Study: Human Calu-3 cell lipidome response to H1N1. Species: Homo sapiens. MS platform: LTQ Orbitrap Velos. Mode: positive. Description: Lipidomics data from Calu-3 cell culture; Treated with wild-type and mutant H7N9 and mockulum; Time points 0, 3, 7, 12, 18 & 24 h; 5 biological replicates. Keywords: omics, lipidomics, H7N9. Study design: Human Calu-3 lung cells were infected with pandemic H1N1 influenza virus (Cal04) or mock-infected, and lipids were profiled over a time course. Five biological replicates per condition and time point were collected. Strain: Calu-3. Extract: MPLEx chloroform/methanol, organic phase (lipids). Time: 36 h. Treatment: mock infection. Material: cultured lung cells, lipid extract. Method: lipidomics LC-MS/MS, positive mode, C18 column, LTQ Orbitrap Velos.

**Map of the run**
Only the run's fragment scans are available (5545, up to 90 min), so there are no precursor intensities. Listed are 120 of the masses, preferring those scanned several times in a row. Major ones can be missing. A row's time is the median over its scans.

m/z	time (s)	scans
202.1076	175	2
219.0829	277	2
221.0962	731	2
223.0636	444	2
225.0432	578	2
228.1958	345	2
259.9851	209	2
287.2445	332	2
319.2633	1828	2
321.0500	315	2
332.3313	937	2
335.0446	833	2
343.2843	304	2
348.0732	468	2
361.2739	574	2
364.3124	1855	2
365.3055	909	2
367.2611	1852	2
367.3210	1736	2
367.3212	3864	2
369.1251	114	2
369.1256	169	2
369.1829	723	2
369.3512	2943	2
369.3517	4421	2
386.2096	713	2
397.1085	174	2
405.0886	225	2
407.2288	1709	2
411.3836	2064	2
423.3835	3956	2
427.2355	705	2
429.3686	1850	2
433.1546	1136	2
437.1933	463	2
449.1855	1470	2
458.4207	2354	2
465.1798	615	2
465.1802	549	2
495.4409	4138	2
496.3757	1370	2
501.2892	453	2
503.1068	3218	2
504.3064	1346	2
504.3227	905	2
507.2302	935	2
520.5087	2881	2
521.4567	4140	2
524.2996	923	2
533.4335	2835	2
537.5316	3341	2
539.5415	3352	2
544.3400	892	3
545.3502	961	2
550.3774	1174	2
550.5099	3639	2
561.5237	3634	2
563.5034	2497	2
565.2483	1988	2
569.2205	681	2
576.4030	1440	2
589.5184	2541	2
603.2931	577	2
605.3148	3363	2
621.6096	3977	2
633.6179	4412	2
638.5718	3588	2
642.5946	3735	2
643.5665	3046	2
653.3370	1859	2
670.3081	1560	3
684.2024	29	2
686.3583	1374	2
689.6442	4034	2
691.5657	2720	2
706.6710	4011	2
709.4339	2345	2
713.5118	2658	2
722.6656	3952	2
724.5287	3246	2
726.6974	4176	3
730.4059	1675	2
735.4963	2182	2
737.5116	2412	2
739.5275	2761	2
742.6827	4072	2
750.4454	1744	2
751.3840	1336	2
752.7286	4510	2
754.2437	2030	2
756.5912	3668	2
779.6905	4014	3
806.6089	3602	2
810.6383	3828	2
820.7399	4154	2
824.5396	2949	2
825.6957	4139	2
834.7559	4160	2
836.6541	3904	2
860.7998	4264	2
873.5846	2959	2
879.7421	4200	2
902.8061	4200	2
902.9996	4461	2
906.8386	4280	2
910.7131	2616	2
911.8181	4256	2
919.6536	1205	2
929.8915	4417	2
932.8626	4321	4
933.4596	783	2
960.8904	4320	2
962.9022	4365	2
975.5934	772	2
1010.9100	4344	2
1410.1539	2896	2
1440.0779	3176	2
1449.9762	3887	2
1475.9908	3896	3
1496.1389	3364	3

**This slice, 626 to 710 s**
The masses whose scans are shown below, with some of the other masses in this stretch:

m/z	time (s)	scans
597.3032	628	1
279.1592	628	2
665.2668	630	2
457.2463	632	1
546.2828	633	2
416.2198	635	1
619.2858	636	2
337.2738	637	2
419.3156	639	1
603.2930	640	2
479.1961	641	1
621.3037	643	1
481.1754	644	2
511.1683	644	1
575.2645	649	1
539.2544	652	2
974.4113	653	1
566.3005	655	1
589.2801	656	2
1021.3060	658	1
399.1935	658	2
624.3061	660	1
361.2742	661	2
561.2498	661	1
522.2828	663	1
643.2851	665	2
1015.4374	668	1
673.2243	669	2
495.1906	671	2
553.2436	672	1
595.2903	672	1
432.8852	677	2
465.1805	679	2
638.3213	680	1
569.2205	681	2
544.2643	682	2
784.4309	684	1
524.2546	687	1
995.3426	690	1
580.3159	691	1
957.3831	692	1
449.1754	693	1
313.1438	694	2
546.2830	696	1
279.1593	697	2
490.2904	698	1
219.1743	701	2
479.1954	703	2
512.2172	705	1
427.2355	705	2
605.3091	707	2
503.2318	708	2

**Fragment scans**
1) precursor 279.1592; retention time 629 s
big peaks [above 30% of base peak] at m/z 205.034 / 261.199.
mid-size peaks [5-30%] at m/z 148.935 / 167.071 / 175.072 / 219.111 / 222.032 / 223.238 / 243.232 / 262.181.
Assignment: Tentative composition C16H23O4+. Some main peaks are unassigned, so the spectrum may be mixed.

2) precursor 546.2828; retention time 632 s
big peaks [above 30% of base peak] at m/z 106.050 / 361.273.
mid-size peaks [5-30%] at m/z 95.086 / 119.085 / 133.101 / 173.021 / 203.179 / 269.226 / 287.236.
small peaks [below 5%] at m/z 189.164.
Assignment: Probably LPS 20:4, C26H44NO9P, as [M+H]+.
Assigned peaks:
95.086 = C7H11+
106.050 = C3H8NO3+
119.085 = C9H11+
133.101 = C10H13+
173.021 = C3H10O6P+
189.164 = C14H21+
203.179 = C15H23+
269.226 = C20H29+
287.236 = C20H31O+
361.273 = C23H37O3+

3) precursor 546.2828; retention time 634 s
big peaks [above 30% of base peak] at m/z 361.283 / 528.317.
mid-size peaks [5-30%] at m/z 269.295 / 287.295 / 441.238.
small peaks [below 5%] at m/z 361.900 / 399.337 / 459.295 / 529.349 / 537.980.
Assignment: Composition C26H45NO9P+; not identified further. Likely class: Glycerophospholipids. This scan alone may not settle the call.
Assigned peaks:
287.295 = C18H39O2+
441.238 = C23H38O6P+

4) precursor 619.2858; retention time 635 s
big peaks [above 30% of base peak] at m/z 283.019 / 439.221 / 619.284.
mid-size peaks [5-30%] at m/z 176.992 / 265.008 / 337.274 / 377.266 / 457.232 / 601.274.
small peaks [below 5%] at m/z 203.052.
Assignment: A weak lead: LPI 18:2, C27H49O12P, [M+Na]+.
Assigned peaks:
176.992 = C3H7NaO5P+
203.052 = C6H12NaO6+
265.008 = C6H11NaO8P+
283.019 = C6H13NaO9P+
337.274 = C21H37O3+
377.266 = C21H38NaO4+
439.221 = C21H37NaO6P+
457.232 = C21H39NaO7P+
601.274 = C27H47NaO11P+ loss of H2O
619.284 = precursor

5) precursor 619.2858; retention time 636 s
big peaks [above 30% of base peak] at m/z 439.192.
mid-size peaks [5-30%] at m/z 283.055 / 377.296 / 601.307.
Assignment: A weak lead: LPI 18:2, C27H49O12P, [M+Na]+. This scan alone may not settle the call.

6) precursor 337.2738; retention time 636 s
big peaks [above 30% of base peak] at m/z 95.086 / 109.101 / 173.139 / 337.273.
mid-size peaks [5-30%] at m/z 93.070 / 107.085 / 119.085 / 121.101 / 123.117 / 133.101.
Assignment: Composition C21H37O3+; not identified further.
Assigned peaks:
93.070 = C7H9+
95.086 = C7H11+
107.085 = C8H11+
109.101 = C8H13+
119.085 = C9H11+
121.101 = C9H13+
123.117 = C9H15+
133.101 = C10H13+
337.273 = precursor

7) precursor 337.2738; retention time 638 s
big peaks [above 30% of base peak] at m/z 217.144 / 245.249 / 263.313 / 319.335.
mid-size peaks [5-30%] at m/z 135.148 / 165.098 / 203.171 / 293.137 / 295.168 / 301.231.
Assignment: Tentative composition C21H37O3+. Some main peaks are unassigned, so the spectrum may be mixed.

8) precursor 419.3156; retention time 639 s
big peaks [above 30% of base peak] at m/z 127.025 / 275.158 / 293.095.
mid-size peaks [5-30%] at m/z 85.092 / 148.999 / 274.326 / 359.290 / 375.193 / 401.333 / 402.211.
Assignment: Tentative composition C26H43O4+. Some main peaks are unassigned, so the spectrum may be mixed.

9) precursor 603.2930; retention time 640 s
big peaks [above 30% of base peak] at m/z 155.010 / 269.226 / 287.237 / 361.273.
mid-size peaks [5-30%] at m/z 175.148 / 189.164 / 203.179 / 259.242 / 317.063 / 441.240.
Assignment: Tentative composition C29H48O11P+.
Assigned peaks:
155.010 = C3H8O5P+
175.148 = C13H19+
189.164 = C14H21+
203.179 = C15H23+
259.242 = C19H31+
269.226 = C20H29+
287.237 = C20H31O+
317.063 = C9H18O10P+
361.273 = C23H37O3+
441.240 = C23H38O6P+

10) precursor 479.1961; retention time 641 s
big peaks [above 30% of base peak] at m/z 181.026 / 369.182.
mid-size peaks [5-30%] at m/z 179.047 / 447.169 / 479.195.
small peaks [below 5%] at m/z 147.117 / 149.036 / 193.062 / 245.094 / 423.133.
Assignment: Tentative formulas, best first: C21H37O8P2+, score 0.24. Losses from the precursor: CH4O to 447.169.

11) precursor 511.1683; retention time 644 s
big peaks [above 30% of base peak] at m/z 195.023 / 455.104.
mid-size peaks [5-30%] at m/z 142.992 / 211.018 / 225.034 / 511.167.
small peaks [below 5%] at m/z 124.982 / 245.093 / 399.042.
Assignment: Losses from the precursor: C4H8 to 455.104.

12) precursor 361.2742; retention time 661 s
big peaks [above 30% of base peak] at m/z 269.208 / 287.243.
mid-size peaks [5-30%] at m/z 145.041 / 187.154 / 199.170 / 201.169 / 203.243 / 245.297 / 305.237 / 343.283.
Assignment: Composition C23H37O3+; not identified further. This scan alone may not settle the call. Some main peaks are unassigned, so the spectrum may be mixed.

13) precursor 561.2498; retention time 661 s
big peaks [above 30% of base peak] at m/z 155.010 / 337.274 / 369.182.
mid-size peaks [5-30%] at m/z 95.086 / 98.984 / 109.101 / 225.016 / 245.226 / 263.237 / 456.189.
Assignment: Fragments with one fitting formula: 109.101 C8H13+, 95.086 C7H11+.

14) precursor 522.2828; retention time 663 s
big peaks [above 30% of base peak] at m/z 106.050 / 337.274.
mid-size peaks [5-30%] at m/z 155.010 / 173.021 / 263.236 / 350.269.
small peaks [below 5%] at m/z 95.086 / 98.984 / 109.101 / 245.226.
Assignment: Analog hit: LPS 18:0 | [M+H]+ | delta -4.0313 | -H4. (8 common, 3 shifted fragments) Ion C24H45NO9P+, neutral C24H44NO9P. Most simply four fewer hydrogens (two more double bonds or rings), position undetermined. The scaffold is a hypothesis.
Assigned peaks:
95.086 = C7H11+
98.984 = H4O4P+
106.050 = C3H8NO3+
109.101 = C8H13+
155.010 = C3H8O5P+
173.021 = C3H10O6P+
263.236 = C18H31O+
337.274 = C21H37O3+
350.269 = C21H36NO3+

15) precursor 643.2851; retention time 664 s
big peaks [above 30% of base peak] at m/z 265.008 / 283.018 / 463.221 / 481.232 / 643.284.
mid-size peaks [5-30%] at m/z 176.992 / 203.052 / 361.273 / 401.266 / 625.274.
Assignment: Probably LPI 20:4, C29H49O12P, as [M+Na]+.
Assigned peaks:
176.992 = C3H7NaO5P+
203.052 = C6H12NaO6+
265.008 = C6H11NaO8P+
283.018 = C6H13NaO9P+
361.273 = C23H37O3+
463.221 = C23H37NaO6P+
481.232 = C23H39NaO7P+
625.274 = C29H47NaO11P+ loss of H2O
643.284 = precursor

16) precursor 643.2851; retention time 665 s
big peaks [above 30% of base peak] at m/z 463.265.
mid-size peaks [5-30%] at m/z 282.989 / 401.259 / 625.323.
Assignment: Probably LPI 20:4, C29H49O12P, as [M+Na]+. This scan alone may not settle the call.

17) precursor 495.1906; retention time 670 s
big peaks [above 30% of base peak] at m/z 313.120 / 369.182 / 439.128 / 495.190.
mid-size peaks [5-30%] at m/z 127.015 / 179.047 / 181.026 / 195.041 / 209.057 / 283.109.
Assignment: Tentative formulas, best first: C21H37O9P2+, score 0.70. Top candidate: [M+H]+ of C21H36O9P2. Assuming C21H37O9P2+: fragment formulas: 439.128 C17H29O9P2+, 369.182 C19H30O5P+, 313.120 C15H22O5P+, 283.109 C14H20O4P+, 209.057 C7H14O5P+, 195.041 C6H12O5P+, 181.026 C5H10O5P+, 179.047 C6H12O4P+, 127.015 C2H8O4P+. Losses from the precursor: C4H8 to 439.128.

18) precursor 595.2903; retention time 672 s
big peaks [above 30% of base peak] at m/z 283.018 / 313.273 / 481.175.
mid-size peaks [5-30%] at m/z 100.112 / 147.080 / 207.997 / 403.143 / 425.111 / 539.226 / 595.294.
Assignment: Fragments with one fitting formula: 100.112 C6H14N+.

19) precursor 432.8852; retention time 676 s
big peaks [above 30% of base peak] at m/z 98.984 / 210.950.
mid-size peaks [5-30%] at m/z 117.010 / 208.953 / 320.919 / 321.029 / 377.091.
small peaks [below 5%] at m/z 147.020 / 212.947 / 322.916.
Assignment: Likely inorganic or metal-containing ion.

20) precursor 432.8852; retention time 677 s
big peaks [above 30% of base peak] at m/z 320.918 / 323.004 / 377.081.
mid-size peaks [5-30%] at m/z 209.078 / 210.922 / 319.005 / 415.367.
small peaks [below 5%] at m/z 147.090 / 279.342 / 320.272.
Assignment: Likely inorganic or metal-containing ion. This scan alone may not settle the call.

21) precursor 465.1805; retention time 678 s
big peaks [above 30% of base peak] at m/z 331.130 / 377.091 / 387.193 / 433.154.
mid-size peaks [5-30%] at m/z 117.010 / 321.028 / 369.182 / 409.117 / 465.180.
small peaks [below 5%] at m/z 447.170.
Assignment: Tentative formulas, best first: C20H35O8P2+, score 0.69. Top candidate: [M+H]+ of C20H34O8P2. Assuming C20H35O8P2+: assigned product ions: 447.170 C20H33O7P2+, 433.154 C19H31O7P2+, 409.117 C16H27O8P2+, 377.091 C15H23O7P2+, 369.182 C19H30O5P+, 321.028 C11H15O7P2+. Losses from the precursor: CH4O to 433.154, C4H8 to 409.117.

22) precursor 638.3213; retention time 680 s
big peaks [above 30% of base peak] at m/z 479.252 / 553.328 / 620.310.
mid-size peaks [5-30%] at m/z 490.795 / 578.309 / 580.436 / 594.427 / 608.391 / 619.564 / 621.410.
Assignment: Tentative formulas, best first: C29H54NO10P2+, score 0.28. Losses from the precursor: H2O to 620.310.

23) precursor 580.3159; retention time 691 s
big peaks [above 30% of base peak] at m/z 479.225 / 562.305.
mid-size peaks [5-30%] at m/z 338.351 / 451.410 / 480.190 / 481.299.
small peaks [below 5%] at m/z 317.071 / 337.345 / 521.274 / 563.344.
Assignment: Tentative formulas, best first: C36H42N3O4+, score 0.19. Losses from the precursor: H2O to 562.305.

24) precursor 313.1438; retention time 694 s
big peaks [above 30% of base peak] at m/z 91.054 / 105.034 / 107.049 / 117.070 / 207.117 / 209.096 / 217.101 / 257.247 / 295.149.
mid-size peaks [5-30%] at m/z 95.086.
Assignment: Tentative composition C19H21O4+.
Assigned peaks:
91.054 = C7H7+
95.086 = C7H11+
105.034 = C7H5O+
107.049 = C7H7O+
117.070 = C9H9+
207.117 = C16H15+
209.096 = C15H13O+
217.101 = C17H13+

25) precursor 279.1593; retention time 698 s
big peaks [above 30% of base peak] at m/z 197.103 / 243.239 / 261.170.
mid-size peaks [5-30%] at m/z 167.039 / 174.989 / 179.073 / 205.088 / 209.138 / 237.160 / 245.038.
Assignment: Tentative composition C16H23O4+. This scan alone may not settle the call. Some main peaks are unassigned, so the spectrum may be mixed.

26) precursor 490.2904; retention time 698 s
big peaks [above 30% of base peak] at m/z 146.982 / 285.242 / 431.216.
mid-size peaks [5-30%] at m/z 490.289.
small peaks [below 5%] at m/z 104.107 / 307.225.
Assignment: A weak lead: LPC 14:0, C22H46NO7P, [M+Na]+.
Assigned peaks:
104.107 = C5H14NO+
146.982 = C2H5NaO4P+
285.242 = C17H33O3+
431.216 = C19H37NaO7P+ loss of C3H9N
490.289 = precursor

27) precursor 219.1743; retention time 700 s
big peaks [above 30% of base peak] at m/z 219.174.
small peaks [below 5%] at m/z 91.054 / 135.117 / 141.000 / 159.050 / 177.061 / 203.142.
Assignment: Composition C15H23O+; not identified further. This scan alone may not settle the call.

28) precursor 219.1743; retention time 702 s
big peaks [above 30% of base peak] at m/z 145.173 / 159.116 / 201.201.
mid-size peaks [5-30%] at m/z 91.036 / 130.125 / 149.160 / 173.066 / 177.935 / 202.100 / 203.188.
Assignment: Composition C15H23O+; not identified further. This scan alone may not settle the call. Some main peaks are unassigned, so the spectrum may be mixed.

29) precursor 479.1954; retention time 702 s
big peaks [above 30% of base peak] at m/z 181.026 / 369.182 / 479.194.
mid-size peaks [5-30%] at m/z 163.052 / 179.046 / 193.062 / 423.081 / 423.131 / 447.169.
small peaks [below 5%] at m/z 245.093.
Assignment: Tentative formulas, best first: C21H37O8P2+, score 0.09. Losses from the precursor: CH4O to 447.169, C4H8 to 423.131.

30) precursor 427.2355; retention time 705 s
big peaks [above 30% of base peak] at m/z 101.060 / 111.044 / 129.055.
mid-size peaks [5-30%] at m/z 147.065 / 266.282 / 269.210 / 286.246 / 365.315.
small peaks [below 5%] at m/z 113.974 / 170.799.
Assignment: Fragments with one fitting formula: 129.055 C6H9O3+, 111.044 C6H7O2+, 101.060 C5H9O2+.

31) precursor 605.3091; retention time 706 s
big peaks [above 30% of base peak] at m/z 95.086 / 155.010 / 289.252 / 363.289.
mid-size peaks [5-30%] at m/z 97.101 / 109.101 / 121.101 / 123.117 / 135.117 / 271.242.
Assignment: Tentative composition C29H50O11P+.
Assigned peaks:
95.086 = C7H11+
97.101 = C7H13+
109.101 = C8H13+
121.101 = C9H13+
123.117 = C9H15+
135.117 = C10H15+
155.010 = C3H8O5P+
271.242 = C20H31+
289.252 = C20H33O+
363.289 = C23H39O3+

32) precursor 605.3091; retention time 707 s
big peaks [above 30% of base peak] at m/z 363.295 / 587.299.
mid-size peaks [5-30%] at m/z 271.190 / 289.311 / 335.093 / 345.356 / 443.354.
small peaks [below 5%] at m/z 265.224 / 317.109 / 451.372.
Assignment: Tentative composition C29H50O11P+. This scan alone may not settle the call.

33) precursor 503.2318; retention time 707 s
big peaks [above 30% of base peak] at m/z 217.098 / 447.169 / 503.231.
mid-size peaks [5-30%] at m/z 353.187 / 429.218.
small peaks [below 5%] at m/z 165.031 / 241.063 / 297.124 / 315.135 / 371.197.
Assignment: Tentative formulas, best first: C24H41O7P2+, score 0.66. Top candidate: [M+H]+ of C24H40O7P2. Assuming C24H41O7P2+: fragments: 447.169 C20H33O7P2+, 353.187 C19H30O4P+, 297.124 C15H22O4P+, 241.063 C11H14O4P+, 217.098 C10H18O3P+, 165.031 C5H10O4P+. Losses from the precursor: C4H8 to 447.169.

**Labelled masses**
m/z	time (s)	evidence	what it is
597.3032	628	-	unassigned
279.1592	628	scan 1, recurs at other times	tentatively C16H23O4+ (the spectrum may be mixed) (perhaps background, or a peak's tail)
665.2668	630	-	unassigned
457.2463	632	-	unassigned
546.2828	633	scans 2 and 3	likely LPS 20:4, C26H44NO9P [M+H]+
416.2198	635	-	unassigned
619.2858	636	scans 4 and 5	tentatively LPI 18:2, C27H49O12P [M+Na]+
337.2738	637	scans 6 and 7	C21H37O3+
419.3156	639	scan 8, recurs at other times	tentatively C26H43O4+ (the spectrum may be mixed) (perhaps background, or a peak's tail)
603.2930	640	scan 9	tentatively C29H48O11P+
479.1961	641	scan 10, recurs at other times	unassigned (perhaps background, or a peak's tail)
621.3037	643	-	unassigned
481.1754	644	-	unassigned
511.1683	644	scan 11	unassigned
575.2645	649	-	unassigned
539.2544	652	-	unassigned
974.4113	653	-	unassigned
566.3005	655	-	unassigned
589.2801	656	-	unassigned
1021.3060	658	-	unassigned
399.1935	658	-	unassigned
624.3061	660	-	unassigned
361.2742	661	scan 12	probably C23H37O3+ (the spectrum may be mixed)
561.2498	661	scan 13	unassigned
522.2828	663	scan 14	probably C24H44NO9P [M+H]+
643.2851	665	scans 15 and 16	likely LPI 20:4, C29H49O12P [M+Na]+
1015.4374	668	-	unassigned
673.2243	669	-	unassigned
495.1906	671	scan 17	unassigned
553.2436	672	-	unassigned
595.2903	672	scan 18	unassigned
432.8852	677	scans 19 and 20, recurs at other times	probably an inorganic or metal-containing ion (perhaps background, or a peak's tail)
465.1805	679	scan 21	unassigned
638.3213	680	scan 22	unassigned
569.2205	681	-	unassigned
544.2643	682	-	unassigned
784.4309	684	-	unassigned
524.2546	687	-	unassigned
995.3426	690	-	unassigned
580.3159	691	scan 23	unassigned
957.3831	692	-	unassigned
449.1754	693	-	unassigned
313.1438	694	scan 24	tentatively C19H21O4+
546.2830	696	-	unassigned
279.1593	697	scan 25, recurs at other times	tentatively C16H23O4+ (the spectrum may be mixed) (perhaps background, or a peak's tail)
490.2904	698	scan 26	tentatively LPC 14:0, C22H46NO7P [M+Na]+
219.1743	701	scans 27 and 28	probably C15H23O+
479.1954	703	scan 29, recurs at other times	unassigned (perhaps background, or a peak's tail)
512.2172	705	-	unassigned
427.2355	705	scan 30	unassigned
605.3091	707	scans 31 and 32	tentatively C29H50O11P+
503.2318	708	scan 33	unassigned